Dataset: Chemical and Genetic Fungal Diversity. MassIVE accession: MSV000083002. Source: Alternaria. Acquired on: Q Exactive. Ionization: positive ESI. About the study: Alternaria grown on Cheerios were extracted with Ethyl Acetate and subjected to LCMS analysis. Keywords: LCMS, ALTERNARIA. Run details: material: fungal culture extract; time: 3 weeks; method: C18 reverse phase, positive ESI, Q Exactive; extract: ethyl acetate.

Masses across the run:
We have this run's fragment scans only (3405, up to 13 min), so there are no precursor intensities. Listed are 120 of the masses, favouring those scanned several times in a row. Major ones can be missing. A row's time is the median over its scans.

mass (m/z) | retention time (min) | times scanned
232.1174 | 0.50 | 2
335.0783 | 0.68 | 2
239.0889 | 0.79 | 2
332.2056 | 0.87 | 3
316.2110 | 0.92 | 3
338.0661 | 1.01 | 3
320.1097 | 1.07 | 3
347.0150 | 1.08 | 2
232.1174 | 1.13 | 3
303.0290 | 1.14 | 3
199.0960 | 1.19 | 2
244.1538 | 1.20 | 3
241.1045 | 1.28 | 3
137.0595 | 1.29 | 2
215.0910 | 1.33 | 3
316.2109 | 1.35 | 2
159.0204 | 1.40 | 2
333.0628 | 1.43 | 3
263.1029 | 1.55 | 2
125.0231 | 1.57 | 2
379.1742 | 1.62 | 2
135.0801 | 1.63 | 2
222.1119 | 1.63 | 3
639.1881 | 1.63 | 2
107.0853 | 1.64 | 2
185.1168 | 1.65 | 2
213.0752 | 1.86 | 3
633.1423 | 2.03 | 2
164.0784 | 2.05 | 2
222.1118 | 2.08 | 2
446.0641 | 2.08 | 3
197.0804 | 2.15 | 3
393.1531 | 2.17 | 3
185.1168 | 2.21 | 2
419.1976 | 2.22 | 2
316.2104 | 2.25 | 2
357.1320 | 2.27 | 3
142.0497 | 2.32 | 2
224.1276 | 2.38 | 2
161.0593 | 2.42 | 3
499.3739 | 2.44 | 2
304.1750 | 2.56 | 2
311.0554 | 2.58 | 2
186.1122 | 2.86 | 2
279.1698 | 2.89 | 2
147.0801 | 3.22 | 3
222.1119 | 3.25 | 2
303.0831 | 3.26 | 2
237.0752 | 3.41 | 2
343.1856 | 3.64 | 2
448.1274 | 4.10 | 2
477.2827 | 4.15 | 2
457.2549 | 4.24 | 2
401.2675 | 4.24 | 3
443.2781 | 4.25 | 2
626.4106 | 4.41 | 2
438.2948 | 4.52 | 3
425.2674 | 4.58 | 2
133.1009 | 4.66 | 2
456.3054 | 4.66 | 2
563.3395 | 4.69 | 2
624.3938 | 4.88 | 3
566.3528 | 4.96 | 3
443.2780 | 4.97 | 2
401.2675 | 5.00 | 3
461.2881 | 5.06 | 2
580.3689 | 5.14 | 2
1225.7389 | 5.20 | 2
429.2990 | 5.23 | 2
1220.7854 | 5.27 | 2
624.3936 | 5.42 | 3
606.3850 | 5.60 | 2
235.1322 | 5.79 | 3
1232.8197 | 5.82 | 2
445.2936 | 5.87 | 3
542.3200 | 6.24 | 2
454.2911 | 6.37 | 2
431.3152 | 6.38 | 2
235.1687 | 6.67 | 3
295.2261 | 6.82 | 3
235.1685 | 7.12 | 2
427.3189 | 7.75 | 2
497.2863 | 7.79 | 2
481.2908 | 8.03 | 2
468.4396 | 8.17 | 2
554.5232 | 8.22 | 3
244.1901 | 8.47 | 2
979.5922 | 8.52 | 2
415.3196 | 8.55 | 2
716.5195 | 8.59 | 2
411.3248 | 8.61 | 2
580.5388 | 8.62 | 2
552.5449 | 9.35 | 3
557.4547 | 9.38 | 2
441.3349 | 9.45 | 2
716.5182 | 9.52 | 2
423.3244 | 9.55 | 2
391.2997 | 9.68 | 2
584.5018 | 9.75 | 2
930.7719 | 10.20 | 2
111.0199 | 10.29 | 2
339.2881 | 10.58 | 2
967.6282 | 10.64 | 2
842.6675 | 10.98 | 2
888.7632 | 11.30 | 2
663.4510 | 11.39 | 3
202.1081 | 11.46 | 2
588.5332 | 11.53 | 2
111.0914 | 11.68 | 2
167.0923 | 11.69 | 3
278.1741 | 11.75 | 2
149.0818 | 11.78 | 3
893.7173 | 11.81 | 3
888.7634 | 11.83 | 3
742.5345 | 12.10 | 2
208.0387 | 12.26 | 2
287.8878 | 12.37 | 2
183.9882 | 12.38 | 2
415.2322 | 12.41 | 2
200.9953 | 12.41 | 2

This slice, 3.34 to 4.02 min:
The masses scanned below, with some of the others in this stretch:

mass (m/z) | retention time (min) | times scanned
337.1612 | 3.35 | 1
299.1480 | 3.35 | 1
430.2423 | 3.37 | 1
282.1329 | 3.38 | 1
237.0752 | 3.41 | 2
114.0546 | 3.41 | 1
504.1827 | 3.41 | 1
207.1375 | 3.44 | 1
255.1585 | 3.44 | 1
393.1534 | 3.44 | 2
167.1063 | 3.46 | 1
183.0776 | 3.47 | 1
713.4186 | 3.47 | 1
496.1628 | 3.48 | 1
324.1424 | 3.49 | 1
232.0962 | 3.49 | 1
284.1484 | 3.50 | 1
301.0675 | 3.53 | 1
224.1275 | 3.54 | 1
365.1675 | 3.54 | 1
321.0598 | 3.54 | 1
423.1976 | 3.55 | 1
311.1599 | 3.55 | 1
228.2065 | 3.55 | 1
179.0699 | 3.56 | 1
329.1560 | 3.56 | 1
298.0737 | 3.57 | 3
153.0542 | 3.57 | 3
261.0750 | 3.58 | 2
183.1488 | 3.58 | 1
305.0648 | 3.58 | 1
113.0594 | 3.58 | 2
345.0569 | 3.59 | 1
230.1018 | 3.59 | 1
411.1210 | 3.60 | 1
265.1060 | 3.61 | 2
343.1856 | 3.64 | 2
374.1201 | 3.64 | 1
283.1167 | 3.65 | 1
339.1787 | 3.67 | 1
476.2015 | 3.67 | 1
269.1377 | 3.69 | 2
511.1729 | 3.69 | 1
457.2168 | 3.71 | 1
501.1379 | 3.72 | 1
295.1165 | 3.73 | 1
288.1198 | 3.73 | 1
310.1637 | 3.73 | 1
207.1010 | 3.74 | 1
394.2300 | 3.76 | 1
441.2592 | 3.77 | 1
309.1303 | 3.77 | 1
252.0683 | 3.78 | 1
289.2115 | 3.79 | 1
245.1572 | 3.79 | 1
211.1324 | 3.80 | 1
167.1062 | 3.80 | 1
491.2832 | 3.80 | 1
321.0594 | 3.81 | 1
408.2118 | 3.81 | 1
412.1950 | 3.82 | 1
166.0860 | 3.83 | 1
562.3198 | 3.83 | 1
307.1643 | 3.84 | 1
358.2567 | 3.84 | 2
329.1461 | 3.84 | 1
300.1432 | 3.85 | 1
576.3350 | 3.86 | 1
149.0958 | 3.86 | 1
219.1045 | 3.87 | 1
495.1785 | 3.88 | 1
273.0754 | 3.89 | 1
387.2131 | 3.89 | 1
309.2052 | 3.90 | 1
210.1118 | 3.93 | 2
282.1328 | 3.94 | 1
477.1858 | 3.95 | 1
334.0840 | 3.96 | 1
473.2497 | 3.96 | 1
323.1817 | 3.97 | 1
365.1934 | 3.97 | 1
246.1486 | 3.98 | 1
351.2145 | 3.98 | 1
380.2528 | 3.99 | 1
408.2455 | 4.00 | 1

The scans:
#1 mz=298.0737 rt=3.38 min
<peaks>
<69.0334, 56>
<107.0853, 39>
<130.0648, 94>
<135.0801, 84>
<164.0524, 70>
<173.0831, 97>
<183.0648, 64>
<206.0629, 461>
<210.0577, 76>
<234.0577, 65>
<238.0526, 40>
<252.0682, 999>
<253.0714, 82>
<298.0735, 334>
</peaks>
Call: Likely formula C13H15NO5S ([M+H]+, ion C13H16NO5S+).
Annotated peaks: 69.0334: C4H5O+; 130.0648: C9H8N+; 135.0801: C9H11O+; 164.0524: C9H10NS+; 183.0648: C9H11O4+; 206.0629: C11H12NOS+ (loss of C2H4O4); 210.0577: C10H12NO2S+ (loss of C3H4O3); 234.0577: C12H12NO2S+ (loss of CH2O2 + H2O); 238.0526: C11H12NO3S+ (loss of C2H4O2); 252.0682: C12H14NO3S+ (loss of CH2O2); 298.0735: precursor

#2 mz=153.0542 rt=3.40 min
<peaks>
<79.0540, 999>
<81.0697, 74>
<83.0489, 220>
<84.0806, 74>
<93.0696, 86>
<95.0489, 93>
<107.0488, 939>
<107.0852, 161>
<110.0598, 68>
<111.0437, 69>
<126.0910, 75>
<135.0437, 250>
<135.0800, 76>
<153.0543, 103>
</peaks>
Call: Ion formula C8H9O3+; adduct and structure open.
Annotated peaks: 79.0540: C6H7+ (loss of C2H2O3); 81.0697: C6H9+ (loss of C2O3); 83.0489: C5H7O+ (loss of C3H2O2); 95.0489: C6H7O+ (loss of C2H2O2); 107.0488: C7H7O+ (loss of CH2O2); 111.0437: C6H7O2+ (loss of C2H2O); 135.0437: C8H7O2+ (loss of H2O); 153.0543: precursor

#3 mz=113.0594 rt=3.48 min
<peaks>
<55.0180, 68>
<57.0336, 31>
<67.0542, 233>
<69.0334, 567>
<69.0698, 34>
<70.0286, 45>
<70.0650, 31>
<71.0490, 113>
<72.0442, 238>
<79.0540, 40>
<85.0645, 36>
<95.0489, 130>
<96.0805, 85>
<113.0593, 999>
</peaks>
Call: Ion formula C6H9O2+; adduct and structure open.
Chance of each structure for C6H10O3 [M+H-H2O]+: (Hydroxyethyl)methacrylate, C=C(C)C(=O)OCCO, p=0.14; not listed, p=0.86
Annotated peaks: 55.0180: C3H3O+ (loss of C3H6O); 57.0336: C3H5O+ (loss of C3H4O); 67.0542: C5H7+ (loss of CH2O2); 69.0334: C4H5O+ (loss of C2H4O); 69.0698: C5H9+ (loss of CO2); 71.0490: C4H7O+ (loss of C2H2O); 85.0645: C5H9O+ (loss of CO); 95.0489: C6H7O+ (loss of H2O); 113.0593: precursor

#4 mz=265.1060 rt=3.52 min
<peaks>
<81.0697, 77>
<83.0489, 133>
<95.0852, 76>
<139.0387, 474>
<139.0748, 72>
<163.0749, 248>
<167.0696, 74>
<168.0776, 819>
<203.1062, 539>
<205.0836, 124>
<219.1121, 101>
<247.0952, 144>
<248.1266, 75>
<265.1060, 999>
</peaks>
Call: Ion formula C14H17O5+; adduct and structure open.
Annotated peaks: 81.0697: C6H9+; 83.0489: C5H7O+; 95.0852: C7H11+; 139.0387: C7H7O3+; 139.0748: C8H11O2+; 163.0749: C10H11O2+; 167.0696: C9H11O3+ (loss of C5H6O2); 168.0776: C9H12O3+•; 203.1062: C13H15O2+ (loss of CH2O3); 247.0952: C14H15O4+ (loss of H2O); 265.1060: precursor

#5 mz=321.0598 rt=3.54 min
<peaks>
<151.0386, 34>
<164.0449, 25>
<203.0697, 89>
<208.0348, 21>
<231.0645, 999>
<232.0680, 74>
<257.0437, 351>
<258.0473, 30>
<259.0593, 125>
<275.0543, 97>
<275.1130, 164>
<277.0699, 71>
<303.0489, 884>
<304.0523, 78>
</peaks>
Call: Likely formula C15H12O8 ([M+H]+, ion C15H13O8+). Likely class: Benzene and substituted derivatives.
Annotated peaks: 203.0697: C12H11O3+; 231.0645: C13H11O4+ (loss of C2H2O4); 257.0437: C14H9O5+ (loss of CH2O2 + H2O); 259.0593: C14H11O5+ (loss of CH2O3); 275.0543: C14H11O6+ (loss of CH2O2); 277.0699: C14H13O6+ (loss of CO2); 303.0489: C15H11O7+ (loss of H2O)

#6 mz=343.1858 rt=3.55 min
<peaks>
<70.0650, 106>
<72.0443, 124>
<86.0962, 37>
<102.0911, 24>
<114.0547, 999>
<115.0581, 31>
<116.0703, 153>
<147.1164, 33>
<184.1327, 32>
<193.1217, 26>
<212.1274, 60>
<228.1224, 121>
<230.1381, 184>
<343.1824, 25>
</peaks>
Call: Likely formula C16H26N2O6 ([M+H]+, ion C16H27N2O6+).
Annotated peaks: 70.0650: C4H8N+; 72.0443: C3H6NO+; 114.0547: C5H8NO2+; 116.0703: C5H10NO2+; 212.1274: C11H18NO3+; 228.1224: C11H18NO4+; 230.1381: C11H20NO4+; 343.1824: precursor

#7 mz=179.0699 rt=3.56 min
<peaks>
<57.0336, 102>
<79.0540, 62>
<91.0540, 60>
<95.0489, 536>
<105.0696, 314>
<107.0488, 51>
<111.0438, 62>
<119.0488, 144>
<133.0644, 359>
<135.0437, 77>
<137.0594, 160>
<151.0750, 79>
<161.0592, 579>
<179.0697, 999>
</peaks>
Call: Ion formula C10H11O3+; adduct and structure open.
Annotated peaks: 57.0336: C3H5O+; 79.0540: C6H7+; 91.0540: C7H7+ (loss of C3H4O3); 95.0489: C6H7O+ (loss of C4H4O2); 105.0696: C8H9+ (loss of C2H2O3); 107.0488: C7H7O+ (loss of C3H4O2); 111.0438: C6H7O2+ (loss of C4H4O); 119.0488: C8H7O+ (loss of C2H4O2); 133.0644: C9H9O+ (loss of CH2O2); 135.0437: C8H7O2+ (loss of C2H4O); 137.0594: C8H9O2+ (loss of C2H2O); 151.0750: C9H11O2+ (loss of CO); 161.0592: C10H9O2+ (loss of H2O); 179.0697: precursor

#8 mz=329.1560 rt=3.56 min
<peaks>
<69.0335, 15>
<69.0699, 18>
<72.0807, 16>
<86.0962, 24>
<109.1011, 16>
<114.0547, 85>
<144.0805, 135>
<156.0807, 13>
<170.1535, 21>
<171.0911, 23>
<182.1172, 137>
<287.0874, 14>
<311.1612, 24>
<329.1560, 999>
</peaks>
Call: Fragments with one fitting formula: 171.0911 C11H11N2+, 170.1535 C10H20NO+, 114.0547 C5H8NO2+, 109.1011 C8H13+, 86.0962 C5H12N+, 72.0807 C4H10N+, 69.0699 C5H9+, 69.0335 C4H5O+. Tentative formulas, best first: C12H21N6O5+, score 0.29. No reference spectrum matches.

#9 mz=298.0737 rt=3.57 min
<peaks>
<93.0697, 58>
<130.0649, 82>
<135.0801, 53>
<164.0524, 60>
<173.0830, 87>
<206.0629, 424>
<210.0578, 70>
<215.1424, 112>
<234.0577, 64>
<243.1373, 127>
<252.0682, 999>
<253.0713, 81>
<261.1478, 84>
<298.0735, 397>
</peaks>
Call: Likely formula C13H15NO5S ([M+H]+, ion C13H16NO5S+).
Annotated peaks: 93.0697: C7H9+; 130.0649: C9H8N+; 135.0801: C9H11O+; 164.0524: C9H10NS+; 206.0629: C11H12NOS+ (loss of C2H4O4); 210.0578: C10H12NO2S+ (loss of C3H4O3); 234.0577: C12H12NO2S+ (loss of CH2O2 + H2O); 252.0682: C12H14NO3S+ (loss of CH2O2); 298.0735: precursor

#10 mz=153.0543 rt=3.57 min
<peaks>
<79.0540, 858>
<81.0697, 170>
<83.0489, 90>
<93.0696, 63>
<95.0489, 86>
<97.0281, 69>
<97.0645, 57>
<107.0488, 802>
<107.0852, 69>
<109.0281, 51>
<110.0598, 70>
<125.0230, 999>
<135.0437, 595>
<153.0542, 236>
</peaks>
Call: Ion formula C8H9O3+; adduct and structure open.
Annotated peaks: 79.0540: C6H7+ (loss of C2H2O3); 81.0697: C6H9+ (loss of C2O3); 83.0489: C5H7O+ (loss of C3H2O2); 95.0489: C6H7O+ (loss of C2H2O2); 97.0281: C5H5O2+ (loss of C3H4O); 97.0645: C6H9O+ (loss of C2O2); 107.0488: C7H7O+ (loss of CH2O2); 109.0281: C6H5O2+ (loss of C2H4O); 125.0230: C6H5O3+ (loss of C2H4); 135.0437: C8H7O2+ (loss of H2O); 153.0542: precursor

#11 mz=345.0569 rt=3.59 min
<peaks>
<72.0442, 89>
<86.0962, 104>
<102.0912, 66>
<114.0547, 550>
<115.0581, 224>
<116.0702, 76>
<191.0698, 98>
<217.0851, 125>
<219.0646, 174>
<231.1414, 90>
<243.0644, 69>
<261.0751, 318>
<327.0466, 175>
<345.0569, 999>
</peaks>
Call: Precursor loses H2O to 327.0466. Fragments with one fitting formula: 116.0702 C5H10NO2+, 114.0547 C5H8NO2+, 102.0912 C5H12NO+, 86.0962 C5H12N+, 72.0442 C3H6NO+. Formula: undetermined. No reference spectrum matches.

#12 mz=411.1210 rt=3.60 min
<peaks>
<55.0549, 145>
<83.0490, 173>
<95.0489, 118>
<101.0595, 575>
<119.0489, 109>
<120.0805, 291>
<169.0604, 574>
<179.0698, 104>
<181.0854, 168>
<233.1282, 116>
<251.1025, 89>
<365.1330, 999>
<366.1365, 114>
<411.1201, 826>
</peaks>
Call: Tentative formulas, best first: C18H23N2O7S+, score 0.66. The first would be C18H22N2O7S as [M+H]+. Under C18H23N2O7S+: assigned product ions: 365.1330 C17H21N2O7+, 251.1025 C12H15N2O4+, 233.1282 C13H17N2O2+, 181.0854 C10H13O3+, 179.0698 C10H11O3+, 169.0604 C7H9N2O3+, 120.0805 C8H10N+, 119.0489 C8H7O+, 101.0595 C5H9O2+, 95.0489 C6H7O+, 83.0490 C5H7O+, 55.0549 C4H7+. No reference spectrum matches.

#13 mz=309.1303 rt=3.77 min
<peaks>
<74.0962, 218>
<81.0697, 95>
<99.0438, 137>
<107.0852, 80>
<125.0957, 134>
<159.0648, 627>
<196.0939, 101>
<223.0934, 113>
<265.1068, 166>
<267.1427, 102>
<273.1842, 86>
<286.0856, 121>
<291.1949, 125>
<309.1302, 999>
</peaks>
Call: Best ion formula, uncertain: C14H22NaO6+. This ion alone may not settle the call.
Annotated peaks: 81.0697: C6H9+; 99.0438: C5H7O2+; 107.0852: C8H11+; 125.0957: C8H13O+; 159.0648: C7H11O4+; 223.0934: C10H16NaO4+ (loss of C4H6O2); 309.1302: precursor

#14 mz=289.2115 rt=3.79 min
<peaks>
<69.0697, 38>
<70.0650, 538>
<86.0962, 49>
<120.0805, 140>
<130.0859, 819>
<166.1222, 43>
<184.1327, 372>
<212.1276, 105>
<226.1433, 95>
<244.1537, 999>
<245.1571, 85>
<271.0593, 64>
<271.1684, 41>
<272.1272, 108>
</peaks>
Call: Best ion formula, uncertain: C14H29N2O4+.
Annotated peaks: 70.0650: C4H8N+; 86.0962: C5H12N+; 120.0805: C8H10N+; 130.0859: C6H12NO2+; 184.1327: C10H18NO2+; 212.1276: C11H18NO3+; 226.1433: C12H20NO3+; 244.1537: C12H22NO4+ (loss of C2H7N)

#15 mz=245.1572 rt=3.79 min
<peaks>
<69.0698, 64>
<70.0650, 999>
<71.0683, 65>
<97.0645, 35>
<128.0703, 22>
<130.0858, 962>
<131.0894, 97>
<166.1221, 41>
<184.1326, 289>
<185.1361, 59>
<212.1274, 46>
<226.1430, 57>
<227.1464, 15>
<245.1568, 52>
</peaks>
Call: Ion formula C12H22NO4+; adduct and structure open. The selected precursor is its M+1 isotope peak.

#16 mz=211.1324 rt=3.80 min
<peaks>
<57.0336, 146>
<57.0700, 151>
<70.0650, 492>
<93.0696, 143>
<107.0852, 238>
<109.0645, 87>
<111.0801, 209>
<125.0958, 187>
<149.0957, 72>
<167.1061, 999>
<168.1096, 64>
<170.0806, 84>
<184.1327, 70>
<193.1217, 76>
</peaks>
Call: Fragments with one fitting formula: 149.0957 C10H13O+, 125.0958 C8H13O+, 111.0801 C7H11O+, 109.0645 C7H9O+, 107.0852 C8H11+, 93.0696 C7H9+, 57.0700 C4H9+, 57.0336 C3H5O+. Formula: undetermined. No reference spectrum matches.

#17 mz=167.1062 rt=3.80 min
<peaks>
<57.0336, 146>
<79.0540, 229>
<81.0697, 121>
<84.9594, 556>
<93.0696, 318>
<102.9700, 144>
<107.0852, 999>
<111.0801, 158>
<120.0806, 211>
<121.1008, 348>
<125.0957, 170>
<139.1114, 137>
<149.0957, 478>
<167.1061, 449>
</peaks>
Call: Precursor loses H2O to 149.0957, C2H2O to 125.0957, CH2O2 to 121.1008, C2H4O2 to 107.0852. Fragments with one fitting formula: 149.0957 C10H13O+, 139.1114 C9H15O+, 125.0957 C8H13O+, 121.1008 C9H13+, 120.0806 C8H10N+, 111.0801 C7H11O+, 107.0852 C8H11+, 93.0696 C7H9+, 81.0697 C6H9+, 79.0540 C6H7+, 57.0336 C3H5O+. Formula: undetermined. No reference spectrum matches.

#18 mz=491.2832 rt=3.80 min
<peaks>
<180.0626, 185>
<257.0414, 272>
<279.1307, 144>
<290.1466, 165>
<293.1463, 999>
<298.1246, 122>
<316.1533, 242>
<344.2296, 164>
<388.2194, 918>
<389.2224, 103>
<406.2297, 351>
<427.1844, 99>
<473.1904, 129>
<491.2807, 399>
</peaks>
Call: Formula: undetermined. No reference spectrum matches.

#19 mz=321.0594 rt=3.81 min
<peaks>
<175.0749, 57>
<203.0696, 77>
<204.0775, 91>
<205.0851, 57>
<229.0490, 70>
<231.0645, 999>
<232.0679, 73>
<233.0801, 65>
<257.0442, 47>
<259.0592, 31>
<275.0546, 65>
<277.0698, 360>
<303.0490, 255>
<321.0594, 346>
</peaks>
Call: [M+H]+ of C15H12O8; a weak lead is alternarian acid, COc1cc(O)c(C(=O)O)c(-c2c(C)cc(C(=O)O)oc2=O)c1 or something close to it.
Chance of each structure for C15H12O8 [M+H]+: alternarian acid, COc1cc(O)c(C(=O)O)c(-c2c(C)cc(C(=O)O)oc2=O)c1, p=0.10; Alternatain B, COc1cc(O)c(C(=O)O)c(-c2cc(=O)oc(C(=O)O)c2C)c1, p=0.05; not listed, p=0.85
Annotated peaks: 175.0749: C11H11O2+; 203.0696: C12H11O3+; 205.0851: C12H13O3+; 229.0490: C13H9O4+ (loss of C2H4O4); 231.0645: C13H11O4+ (loss of C2H2O4); 233.0801: C13H13O4+ (loss of C2O4); 257.0442: C14H9O5+ (loss of CH2O2 + H2O); 275.0546: C14H11O6+ (loss of CH2O2); 277.0698: C14H13O6+ (loss of CO2); 303.0490: C15H11O7+ (loss of H2O); 321.0594: precursor

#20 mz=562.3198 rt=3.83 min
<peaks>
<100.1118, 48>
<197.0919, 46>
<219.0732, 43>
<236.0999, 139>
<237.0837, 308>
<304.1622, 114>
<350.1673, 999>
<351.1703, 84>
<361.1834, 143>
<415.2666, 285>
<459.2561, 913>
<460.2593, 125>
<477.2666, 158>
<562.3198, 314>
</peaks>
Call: Likely formula C26H45N5O7 ([M+Na]+, ion C26H45N5NaO7+).
Annotated peaks: 100.1118: C6H14N+; 197.0919: C9H13N2O3+; 219.0732: C9H12N2NaO3+; 236.0999: C9H15N3NaO3+; 237.0837: C9H14N2NaO4+; 304.1622: C14H23N3NaO3+; 361.1834: C16H26N4NaO4+; 459.2561: C22H36N4NaO5+; 477.2666: C22H38N4NaO6+ (loss of C4H7NO); 562.3198: precursor

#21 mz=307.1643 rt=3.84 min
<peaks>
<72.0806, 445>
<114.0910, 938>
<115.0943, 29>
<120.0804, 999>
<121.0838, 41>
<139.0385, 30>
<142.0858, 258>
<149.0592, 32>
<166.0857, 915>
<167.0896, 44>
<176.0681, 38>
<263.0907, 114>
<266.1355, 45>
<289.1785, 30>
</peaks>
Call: [M+H]+ of C16H22N2O4; a weak lead is Acetyl-valyl-phenylalanine, CC(=O)NC(C(=O)NC(Cc1ccccc1)C(=O)O)C(C)C or something close to it.
Annotated peaks: 72.0806: C4H10N+; 114.0910: C6H12NO+; 120.0804: C8H10N+; 142.0858: C7H12NO2+; 166.0857: C9H12NO2+

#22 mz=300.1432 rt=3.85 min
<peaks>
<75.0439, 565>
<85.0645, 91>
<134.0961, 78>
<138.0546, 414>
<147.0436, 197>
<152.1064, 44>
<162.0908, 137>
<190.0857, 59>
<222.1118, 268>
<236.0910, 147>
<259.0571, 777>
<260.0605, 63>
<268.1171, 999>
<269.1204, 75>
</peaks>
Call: Likely formula C14H21NO6 ([M+H]+, ion C14H22NO6+).
Annotated peaks: 75.0439: C3H7O2+; 85.0645: C5H9O+; 134.0961: C9H12N+; 138.0546: C7H8NO2+; 147.0436: C9H7O2+; 152.1064: C9H14NO+; 162.0908: C10H12NO+; 190.0857: C11H12NO2+; 222.1118: C12H16NO3+ (loss of C2H6O3); 236.0910: C12H14NO4+; 268.1171: C13H18NO5+ (loss of CH4O)

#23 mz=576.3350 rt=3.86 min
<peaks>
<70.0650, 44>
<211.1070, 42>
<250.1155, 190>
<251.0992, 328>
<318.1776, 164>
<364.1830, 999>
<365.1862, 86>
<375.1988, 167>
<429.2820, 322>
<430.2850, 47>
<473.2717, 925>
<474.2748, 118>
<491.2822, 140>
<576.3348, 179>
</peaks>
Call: Likely formula C27H47N5O7 ([M+Na]+, ion C27H47N5NaO7+).
Annotated peaks: 70.0650: C4H8N+; 211.1070: C10H15N2O3+; 250.1155: C10H17N3NaO3+; 251.0992: C10H16N2NaO4+; 318.1776: C15H25N3NaO3+; 375.1988: C17H28N4NaO4+; 473.2717: C23H38N4NaO5+; 491.2822: C23H40N4NaO6+ (loss of C4H7NO); 576.3348: precursor

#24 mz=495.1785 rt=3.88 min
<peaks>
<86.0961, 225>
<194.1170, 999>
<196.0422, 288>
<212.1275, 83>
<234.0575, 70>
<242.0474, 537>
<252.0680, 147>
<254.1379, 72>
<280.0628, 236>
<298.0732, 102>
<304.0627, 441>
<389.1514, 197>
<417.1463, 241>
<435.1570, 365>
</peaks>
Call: Precursor loses C2H4O2 to 435.1570. Tentative formulas, best first: C23H31N2O8S+, score 0.59. Under C23H31N2O8S+: assigned ions: 435.1570 C21H27N2O6S+, 417.1463 C21H25N2O5S+, 389.1514 C20H25N2O4S+, 304.0627 C15H14NO4S+, 298.0732 C13H16NO5S+, 280.0628 C13H14NO4S+, 254.1379 C13H20NO4+, 252.0680 C12H14NO3S+, 242.0474 C10H12NO4S+, 234.0575 C12H12NO2S+, 212.1275 C11H18NO3+, 196.0422 C9H10NO2S+, 194.1170 C11H16NO2+, 86.0961 C5H12N+. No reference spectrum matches.

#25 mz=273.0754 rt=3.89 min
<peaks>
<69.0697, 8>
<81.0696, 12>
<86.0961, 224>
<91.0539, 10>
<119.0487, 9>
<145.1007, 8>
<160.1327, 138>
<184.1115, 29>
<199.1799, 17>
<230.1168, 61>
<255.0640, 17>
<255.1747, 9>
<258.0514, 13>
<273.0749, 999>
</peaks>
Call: Fragments with one fitting formula: 86.0961 C5H12N+. Formula: undetermined. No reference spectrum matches.

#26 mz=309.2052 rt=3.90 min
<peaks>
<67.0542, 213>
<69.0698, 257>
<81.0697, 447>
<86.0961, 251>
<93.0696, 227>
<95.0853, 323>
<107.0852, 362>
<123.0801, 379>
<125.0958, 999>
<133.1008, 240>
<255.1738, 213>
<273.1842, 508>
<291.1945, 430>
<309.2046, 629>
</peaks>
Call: Precursor loses H2O to 291.1945, 2 H2O to 273.1842, 3 H2O to 255.1738. Fragments with one fitting formula: 133.1008 C10H13+, 125.0958 C8H13O+, 123.0801 C8H11O+, 107.0852 C8H11+, 95.0853 C7H11+, 93.0696 C7H9+, 86.0961 C5H12N+, 81.0697 C6H9+, 69.0698 C5H9+, 67.0542 C5H7+. Formula: undetermined. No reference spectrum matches.

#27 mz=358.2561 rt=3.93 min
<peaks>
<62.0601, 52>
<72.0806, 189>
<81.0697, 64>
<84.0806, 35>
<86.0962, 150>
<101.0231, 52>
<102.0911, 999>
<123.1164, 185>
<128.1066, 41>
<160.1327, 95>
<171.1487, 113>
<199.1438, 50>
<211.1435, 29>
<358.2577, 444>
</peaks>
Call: Best ion formula, uncertain: C19H36NO5+.
Chance of each structure for C19H35NO5 [M+H]+: CCCCOC(=O)CCC(=O)OC1CC(C)(C)N(CCO)C(C)(C)C1 (in silico), p=0.12; not listed, p=0.88
Annotated peaks: 62.0601: C2H8NO+; 72.0806: C4H10N+; 81.0697: C6H9+; 86.0962: C5H12N+; 101.0231: C4H5O3+; 102.0911: C5H12NO+; 123.1164: C9H15+; 128.1066: C7H14NO+; 160.1327: C8H18NO2+; 358.2577: precursor

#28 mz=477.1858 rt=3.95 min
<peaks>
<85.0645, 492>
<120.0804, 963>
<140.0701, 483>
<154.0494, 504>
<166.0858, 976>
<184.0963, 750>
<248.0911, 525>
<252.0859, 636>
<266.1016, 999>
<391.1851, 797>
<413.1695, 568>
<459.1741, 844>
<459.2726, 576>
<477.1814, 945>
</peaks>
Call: Precursor loses CH2O2 + H2O to 413.1695, C3H2O3 to 391.1851. Tentative formulas, best first: C23H29N2O9+, score 0.85. The first would be C23H28N2O9 as [M+H]+. Under C23H29N2O9+: assigned product ions: 459.1741 C23H27N2O8+, 413.1695 C22H25N2O6+, 391.1851 C20H27N2O6+, 266.1016 C13H16NO5+, 252.0859 C12H14NO5+, 248.0911 C13H14NO4+, 184.0963 C9H14NO3+, 166.0858 C9H12NO2+, 154.0494 C7H8NO3+, 140.0701 C7H10NO2+, 120.0804 C8H10N+, 85.0645 C5H9O+. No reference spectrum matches.

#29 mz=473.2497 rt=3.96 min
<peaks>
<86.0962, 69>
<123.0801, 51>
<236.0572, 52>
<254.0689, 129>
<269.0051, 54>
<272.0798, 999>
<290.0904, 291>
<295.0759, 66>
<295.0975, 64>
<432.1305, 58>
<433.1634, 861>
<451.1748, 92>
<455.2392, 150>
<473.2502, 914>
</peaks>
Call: Best ion formula, uncertain: C25H38NaO7+. A better scan would help confirm this. Some main peaks are unassigned, so the spectrum may be mixed.

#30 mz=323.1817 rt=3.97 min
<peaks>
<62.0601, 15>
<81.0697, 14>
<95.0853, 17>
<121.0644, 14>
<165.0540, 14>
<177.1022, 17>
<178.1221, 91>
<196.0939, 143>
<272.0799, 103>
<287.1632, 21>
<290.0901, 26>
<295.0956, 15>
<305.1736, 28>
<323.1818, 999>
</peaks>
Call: Fragments with one fitting formula: 121.0644 C8H9O+, 95.0853 C7H11+, 81.0697 C6H9+, 62.0601 C2H8NO+. Formula: undetermined. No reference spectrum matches.

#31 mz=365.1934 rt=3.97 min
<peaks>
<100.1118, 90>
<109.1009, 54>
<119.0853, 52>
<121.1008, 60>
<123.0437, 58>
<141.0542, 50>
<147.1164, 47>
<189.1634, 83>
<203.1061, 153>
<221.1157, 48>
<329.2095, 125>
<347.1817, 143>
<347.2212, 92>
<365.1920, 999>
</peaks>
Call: Likely formula C18H30O6 ([M+Na]+, ion C18H30NaO6+).
Annotated peaks: 109.1009: C8H13+; 119.0853: C9H11+; 121.1008: C9H13+; 123.0437: C7H7O2+; 141.0542: C7H9O3+; 147.1164: C11H15+; 189.1634: C14H21+; 221.1157: C13H17O3+; 347.1817: C18H28NaO5+ (loss of H2O); 365.1920: precursor

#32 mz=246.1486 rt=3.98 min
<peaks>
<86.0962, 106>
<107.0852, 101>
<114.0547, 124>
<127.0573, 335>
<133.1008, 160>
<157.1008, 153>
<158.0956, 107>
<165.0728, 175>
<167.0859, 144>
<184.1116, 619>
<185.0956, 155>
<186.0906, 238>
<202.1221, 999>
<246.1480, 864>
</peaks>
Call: Fragments with one fitting formula: 158.0956 C11H12N+, 157.1008 C12H13+, 133.1008 C10H13+, 114.0547 C5H8NO2+, 107.0852 C8H11+, 86.0962 C5H12N+. Formula: undetermined. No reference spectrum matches.

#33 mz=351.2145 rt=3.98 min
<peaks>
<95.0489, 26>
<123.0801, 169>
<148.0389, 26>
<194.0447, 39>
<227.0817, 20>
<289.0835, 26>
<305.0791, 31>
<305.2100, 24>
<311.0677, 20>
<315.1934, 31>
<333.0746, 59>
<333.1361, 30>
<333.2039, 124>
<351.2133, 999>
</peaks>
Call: Best ion formula, uncertain: C18H32NaO5+. A better scan would help confirm this.

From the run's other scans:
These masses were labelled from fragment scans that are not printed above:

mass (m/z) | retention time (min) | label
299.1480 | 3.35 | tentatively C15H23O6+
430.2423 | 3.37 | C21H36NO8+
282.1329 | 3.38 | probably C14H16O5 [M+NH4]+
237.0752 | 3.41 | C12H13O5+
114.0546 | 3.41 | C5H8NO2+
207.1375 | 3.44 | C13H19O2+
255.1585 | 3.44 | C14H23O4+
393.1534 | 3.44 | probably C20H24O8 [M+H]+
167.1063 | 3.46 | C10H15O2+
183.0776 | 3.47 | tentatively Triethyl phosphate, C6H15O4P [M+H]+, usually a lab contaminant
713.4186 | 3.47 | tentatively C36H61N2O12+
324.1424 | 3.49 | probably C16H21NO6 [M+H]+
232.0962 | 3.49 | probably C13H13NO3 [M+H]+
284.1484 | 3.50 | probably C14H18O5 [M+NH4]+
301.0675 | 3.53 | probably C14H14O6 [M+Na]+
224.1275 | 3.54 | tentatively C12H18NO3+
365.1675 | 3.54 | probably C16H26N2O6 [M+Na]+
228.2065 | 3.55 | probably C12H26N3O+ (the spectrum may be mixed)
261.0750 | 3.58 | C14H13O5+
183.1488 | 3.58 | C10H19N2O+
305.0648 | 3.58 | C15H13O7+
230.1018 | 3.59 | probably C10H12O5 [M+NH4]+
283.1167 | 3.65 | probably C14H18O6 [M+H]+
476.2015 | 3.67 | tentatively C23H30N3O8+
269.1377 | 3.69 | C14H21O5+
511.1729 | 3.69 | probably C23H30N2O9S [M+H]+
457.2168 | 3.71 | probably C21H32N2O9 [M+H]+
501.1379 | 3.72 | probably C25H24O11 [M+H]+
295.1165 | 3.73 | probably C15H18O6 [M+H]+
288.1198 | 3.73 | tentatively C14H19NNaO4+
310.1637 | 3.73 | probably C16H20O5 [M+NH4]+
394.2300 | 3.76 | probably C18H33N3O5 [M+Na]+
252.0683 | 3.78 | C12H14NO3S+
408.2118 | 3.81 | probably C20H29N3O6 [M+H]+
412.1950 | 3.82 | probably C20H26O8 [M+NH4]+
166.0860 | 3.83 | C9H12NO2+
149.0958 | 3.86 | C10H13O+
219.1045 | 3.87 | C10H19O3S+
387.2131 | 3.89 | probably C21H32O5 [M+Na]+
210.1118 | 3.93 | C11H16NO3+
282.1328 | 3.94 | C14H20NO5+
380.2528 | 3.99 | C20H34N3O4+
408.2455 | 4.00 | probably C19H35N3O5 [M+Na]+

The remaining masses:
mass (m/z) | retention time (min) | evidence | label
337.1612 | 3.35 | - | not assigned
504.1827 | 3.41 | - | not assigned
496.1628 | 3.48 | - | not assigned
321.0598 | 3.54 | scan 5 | probably C15H12O8 [M+H]+
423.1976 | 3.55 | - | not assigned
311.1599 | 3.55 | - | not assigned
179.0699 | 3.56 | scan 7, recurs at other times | C10H11O3+ (perhaps background, or a peak's tail)
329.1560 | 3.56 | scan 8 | not assigned
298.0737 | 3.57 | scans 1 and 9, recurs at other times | probably C13H15NO5S [M+H]+ (perhaps background, or a peak's tail)
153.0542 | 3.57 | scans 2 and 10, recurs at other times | C8H9O3+ (perhaps background, or a peak's tail)
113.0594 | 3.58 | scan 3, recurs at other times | C6H9O2+ (perhaps background, or a peak's tail)
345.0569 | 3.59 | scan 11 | not assigned
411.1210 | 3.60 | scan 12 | not assigned
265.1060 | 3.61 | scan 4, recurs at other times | C14H17O5+ (perhaps background, or a peak's tail)
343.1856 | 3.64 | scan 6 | probably C16H26N2O6 [M+H]+
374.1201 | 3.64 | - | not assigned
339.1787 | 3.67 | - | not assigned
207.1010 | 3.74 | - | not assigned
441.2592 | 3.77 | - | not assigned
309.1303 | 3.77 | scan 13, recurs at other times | tentatively C14H22NaO6+ (perhaps background, or a peak's tail)
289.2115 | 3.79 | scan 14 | tentatively C14H29N2O4+
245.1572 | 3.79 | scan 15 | perhaps an isotope peak of C12H22NO4+
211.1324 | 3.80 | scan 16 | not assigned
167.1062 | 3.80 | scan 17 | not assigned
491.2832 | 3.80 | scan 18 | not assigned
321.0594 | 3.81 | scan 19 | tentatively alternarian acid or an isomer, C15H12O8 [M+H]+
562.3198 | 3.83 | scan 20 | probably C26H45N5O7 [M+Na]+
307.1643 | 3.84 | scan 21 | tentatively Acetyl-valyl-phenylalanine or an isomer, C16H22N2O4 [M+H]+
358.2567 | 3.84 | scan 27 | tentatively C19H36NO5+
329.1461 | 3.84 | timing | probably [M+Na]+ of the molecule that gives 307.1643 (tentatively Acetyl-valyl-phenylalanine or an isomer)
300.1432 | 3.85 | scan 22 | probably C14H21NO6 [M+H]+
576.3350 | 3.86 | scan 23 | probably C27H47N5O7 [M+Na]+
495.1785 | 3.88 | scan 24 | not assigned
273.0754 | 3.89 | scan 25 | not assigned
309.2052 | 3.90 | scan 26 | not assigned
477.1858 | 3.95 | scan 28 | not assigned
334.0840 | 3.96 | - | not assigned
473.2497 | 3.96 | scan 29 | tentatively C25H38NaO7+ (the spectrum may be mixed)
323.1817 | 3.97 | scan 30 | not assigned
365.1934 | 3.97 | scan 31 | probably C18H30O6 [M+Na]+
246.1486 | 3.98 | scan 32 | not assigned
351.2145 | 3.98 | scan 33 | tentatively C18H32NaO5+

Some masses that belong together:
- At 3.84 min, 2 masses probably come from one molecule, tentatively Acetyl-valyl-phenylalanine or an isomer (C16H22N2O4): 307.1643 [M+H]+ and 329.1461 [M+Na]+.